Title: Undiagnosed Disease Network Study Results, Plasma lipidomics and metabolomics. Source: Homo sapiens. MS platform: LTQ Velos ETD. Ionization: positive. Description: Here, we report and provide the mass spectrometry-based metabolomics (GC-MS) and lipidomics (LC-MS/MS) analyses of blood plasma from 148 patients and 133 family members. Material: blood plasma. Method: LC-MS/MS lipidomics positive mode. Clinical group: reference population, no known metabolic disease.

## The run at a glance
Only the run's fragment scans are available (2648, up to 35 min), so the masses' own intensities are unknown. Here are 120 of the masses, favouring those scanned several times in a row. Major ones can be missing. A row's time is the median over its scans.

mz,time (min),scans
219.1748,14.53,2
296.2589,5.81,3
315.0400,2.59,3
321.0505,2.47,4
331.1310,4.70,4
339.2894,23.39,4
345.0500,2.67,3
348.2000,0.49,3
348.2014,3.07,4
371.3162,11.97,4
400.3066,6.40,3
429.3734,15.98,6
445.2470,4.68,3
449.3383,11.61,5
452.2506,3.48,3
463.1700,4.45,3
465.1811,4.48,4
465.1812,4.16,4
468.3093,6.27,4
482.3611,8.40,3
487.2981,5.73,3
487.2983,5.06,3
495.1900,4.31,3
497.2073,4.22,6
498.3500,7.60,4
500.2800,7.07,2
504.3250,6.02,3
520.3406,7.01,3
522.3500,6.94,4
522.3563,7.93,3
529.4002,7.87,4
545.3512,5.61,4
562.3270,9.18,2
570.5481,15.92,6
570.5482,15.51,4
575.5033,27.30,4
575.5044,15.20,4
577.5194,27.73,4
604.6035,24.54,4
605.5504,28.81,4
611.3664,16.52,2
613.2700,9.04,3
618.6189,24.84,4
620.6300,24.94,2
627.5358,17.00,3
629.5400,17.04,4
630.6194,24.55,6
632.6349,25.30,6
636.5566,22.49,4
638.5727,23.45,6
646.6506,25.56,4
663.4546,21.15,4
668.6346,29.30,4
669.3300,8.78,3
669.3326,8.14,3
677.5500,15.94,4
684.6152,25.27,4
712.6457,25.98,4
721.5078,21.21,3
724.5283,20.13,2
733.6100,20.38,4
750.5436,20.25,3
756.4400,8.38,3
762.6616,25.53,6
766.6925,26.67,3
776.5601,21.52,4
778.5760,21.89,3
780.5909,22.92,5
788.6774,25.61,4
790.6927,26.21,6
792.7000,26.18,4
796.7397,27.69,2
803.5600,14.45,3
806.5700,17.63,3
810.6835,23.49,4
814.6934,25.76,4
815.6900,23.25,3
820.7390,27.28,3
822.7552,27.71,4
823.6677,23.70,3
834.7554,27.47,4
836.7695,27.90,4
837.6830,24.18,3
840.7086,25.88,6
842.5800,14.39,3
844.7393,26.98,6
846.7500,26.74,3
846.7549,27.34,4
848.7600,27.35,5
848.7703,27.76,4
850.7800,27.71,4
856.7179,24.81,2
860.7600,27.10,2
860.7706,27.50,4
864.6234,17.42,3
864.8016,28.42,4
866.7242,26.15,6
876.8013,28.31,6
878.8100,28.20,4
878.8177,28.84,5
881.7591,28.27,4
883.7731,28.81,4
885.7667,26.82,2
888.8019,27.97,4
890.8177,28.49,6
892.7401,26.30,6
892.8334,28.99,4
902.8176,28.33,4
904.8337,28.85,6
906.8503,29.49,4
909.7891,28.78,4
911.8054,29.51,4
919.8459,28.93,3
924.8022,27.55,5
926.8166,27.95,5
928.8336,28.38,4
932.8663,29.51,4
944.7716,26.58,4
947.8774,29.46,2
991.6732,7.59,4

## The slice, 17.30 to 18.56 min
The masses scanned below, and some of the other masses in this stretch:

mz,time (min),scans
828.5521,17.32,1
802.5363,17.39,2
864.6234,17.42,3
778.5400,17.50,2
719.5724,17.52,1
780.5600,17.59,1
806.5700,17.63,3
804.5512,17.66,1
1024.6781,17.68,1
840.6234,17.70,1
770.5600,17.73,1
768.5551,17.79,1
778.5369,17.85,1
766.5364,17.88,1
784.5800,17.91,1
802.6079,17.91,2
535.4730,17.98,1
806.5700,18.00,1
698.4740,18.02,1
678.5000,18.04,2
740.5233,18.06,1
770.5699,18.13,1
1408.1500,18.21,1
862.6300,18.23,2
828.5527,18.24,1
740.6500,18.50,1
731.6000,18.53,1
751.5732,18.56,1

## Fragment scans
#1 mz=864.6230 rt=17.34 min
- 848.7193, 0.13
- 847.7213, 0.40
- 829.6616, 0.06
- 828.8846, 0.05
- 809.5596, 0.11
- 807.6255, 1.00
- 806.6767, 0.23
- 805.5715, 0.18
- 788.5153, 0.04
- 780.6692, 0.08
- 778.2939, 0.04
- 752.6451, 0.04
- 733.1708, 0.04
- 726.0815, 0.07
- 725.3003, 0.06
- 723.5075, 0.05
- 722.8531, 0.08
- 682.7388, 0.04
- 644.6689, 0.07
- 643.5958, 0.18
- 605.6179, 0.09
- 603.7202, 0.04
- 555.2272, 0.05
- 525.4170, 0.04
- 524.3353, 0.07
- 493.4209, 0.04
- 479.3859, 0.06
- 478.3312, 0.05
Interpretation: Tentative composition C46H90NO11S+. A better scan would help confirm this.
Fragment ions: m/z 525.4170 C31H57O6+ | m/z 723.5075 C38H75O10S+

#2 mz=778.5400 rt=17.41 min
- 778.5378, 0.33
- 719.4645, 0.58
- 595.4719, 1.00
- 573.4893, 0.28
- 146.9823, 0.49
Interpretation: Tentative composition C42H78NNaO8P+. Class: Glycerophospholipids.
Fragment ions: m/z 146.9823 C2H5NaO4P+ | m/z 573.4893 C37H65O4+ | m/z 719.4645 C39H69NaO8P+ loss of C3H9N | m/z 778.5378 C42H78NNaO8P+ precursor

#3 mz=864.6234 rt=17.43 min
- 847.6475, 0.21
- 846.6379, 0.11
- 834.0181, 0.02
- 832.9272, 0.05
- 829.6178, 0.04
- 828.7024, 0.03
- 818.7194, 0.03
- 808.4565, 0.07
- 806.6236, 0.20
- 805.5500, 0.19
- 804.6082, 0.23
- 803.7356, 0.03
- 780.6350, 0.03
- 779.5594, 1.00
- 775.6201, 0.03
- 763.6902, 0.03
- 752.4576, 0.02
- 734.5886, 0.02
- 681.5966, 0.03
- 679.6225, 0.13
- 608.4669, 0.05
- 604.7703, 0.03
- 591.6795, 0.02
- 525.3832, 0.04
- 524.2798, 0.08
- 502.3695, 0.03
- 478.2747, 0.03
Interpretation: Tentative composition C46H90NO11S+. A better scan would help confirm this.
Fragment ions: m/z 679.6225 C43H83O5+ | m/z 805.5500 C43H81O11S+ loss of C3H9N

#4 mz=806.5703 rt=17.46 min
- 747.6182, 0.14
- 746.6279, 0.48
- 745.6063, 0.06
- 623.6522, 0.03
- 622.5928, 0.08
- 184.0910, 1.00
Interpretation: Tentative composition C46H81NO8P+. A better scan would help confirm this. Some main peaks are unassigned, so the spectrum may be mixed.

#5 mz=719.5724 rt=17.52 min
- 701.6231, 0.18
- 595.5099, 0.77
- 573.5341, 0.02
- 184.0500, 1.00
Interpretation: Tentative composition C39H80N2O7P+. A better scan would help confirm this.

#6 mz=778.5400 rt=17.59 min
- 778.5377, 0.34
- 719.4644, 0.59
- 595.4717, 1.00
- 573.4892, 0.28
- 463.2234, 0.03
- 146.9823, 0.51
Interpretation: Tentative composition C42H78NNaO8P+.
Fragment ions: m/z 146.9823 C2H5NaO4P+ | m/z 573.4892 C37H65O4+ | m/z 719.4644 C39H69NaO8P+ loss of C3H9N | m/z 778.5377 C42H78NNaO8P+ precursor

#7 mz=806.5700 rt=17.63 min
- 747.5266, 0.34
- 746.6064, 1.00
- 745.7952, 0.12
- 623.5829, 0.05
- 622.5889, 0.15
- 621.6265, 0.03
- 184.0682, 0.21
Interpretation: Tentative composition C46H81NO8P+. A better scan would help confirm this. Some main peaks are unassigned, so the spectrum may be mixed.

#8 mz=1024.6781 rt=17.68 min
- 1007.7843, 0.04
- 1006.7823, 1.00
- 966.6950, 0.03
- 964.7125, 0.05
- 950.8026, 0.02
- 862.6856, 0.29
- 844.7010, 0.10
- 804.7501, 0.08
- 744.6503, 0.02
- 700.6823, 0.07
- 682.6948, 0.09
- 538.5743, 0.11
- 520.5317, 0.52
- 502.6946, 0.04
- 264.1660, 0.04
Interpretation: Tentative composition C52H98NO18+. A better scan would help confirm this. Some main peaks are unassigned, so the spectrum may be mixed.

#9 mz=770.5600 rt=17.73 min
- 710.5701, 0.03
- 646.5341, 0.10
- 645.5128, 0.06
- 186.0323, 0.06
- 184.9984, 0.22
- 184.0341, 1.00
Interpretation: Tentative composition C43H79NO8P+. What was isolated is the M+2 isotope of that ion.

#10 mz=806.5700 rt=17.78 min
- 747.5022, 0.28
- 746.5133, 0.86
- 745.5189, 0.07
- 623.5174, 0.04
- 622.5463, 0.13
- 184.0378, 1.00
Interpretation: Probably PC 38:6, C46H80NO8P, as [M+H]+.
Fragment ions: m/z 184.0378 C4H11NO5P+ | m/z 623.5174 C38H72O4P+ | m/z 745.5189 C44H74O7P+ loss of C2H7NO | m/z 746.5133 C43H73NO7P+ loss of C3H8O

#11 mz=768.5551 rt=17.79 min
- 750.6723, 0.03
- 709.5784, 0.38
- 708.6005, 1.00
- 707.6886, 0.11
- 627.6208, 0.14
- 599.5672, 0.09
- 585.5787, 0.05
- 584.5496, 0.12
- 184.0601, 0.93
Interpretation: Tentative composition C43H79NO8P+. A better scan would help confirm this.

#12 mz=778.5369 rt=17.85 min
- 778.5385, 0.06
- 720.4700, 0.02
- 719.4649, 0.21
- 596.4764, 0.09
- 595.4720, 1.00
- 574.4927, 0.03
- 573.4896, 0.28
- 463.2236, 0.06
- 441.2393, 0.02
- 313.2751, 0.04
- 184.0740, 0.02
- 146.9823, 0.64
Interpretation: Tentative composition C42H78NNaO8P+.
Fragment ions: m/z 146.9823 C2H5NaO4P+ | m/z 463.2236 C23H37NaO6P+ | m/z 573.4896 C37H65O4+ | m/z 719.4649 C39H69NaO8P+ loss of C3H9N | m/z 778.5385 C42H78NNaO8P+ precursor

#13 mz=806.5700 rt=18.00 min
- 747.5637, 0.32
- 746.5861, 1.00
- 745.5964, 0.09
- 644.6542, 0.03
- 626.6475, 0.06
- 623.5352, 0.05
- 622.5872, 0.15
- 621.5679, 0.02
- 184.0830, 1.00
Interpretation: Tentative composition C46H81NO8P+. A better scan would help confirm this.

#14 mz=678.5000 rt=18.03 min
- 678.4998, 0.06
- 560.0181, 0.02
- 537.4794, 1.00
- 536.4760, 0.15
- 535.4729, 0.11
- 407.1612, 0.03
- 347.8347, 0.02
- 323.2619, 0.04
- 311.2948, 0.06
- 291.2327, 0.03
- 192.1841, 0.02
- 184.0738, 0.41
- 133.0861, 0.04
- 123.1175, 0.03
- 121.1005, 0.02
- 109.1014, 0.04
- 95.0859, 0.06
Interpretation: Tentative composition C36H71NO8P+. What was isolated is the M+2 isotope of that ion.

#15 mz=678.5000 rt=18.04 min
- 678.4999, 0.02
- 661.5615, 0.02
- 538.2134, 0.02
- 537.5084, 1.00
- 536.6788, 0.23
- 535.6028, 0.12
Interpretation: Likely inorganic or metal-containing ion. A better scan would help confirm this.

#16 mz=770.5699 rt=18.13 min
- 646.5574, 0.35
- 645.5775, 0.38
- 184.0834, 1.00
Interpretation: Tentative composition C43H81NO8P+.

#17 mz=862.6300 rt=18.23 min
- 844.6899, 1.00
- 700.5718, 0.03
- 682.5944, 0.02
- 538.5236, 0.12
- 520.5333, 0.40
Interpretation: Ion formula C46H88NO13+; adduct and structure open. A better scan would help confirm this. Some main peaks are unassigned, so the spectrum may be mixed.

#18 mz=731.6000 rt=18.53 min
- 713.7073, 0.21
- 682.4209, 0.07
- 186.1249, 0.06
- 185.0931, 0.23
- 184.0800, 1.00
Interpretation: Tentative composition C41H82N2O6P+. What was isolated is the M+2 isotope of that ion.

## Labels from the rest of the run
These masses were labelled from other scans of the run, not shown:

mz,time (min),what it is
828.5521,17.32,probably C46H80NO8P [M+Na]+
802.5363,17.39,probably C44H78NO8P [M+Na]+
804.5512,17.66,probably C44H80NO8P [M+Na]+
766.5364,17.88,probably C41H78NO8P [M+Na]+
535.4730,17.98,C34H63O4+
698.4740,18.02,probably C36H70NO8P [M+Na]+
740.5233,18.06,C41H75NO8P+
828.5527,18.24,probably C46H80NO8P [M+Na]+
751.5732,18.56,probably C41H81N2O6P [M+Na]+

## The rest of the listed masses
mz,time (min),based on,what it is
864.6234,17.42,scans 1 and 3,tentatively C46H90NO11S+
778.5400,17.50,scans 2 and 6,tentatively C42H78NNaO8P+
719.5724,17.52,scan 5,tentatively C39H80N2O7P+
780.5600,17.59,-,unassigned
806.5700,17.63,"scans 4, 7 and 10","likely PC 38:6, C46H80NO8P [M+H]+"
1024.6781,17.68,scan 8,tentatively C52H98NO18+ (the spectrum may be mixed)
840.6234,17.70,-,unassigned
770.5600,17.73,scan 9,perhaps an isotope peak of C43H79NO8P+
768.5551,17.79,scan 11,tentatively C43H79NO8P+
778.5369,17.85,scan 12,tentatively C42H78NNaO8P+
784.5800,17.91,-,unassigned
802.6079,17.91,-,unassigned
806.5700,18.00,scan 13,tentatively C46H81NO8P+
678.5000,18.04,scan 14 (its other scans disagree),perhaps an isotope peak of C36H71NO8P+
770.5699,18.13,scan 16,tentatively C43H81NO8P+
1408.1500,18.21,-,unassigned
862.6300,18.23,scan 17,probably C46H88NO13+ (the spectrum may be mixed)
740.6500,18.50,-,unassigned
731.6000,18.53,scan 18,perhaps an isotope peak of C41H82N2O6P+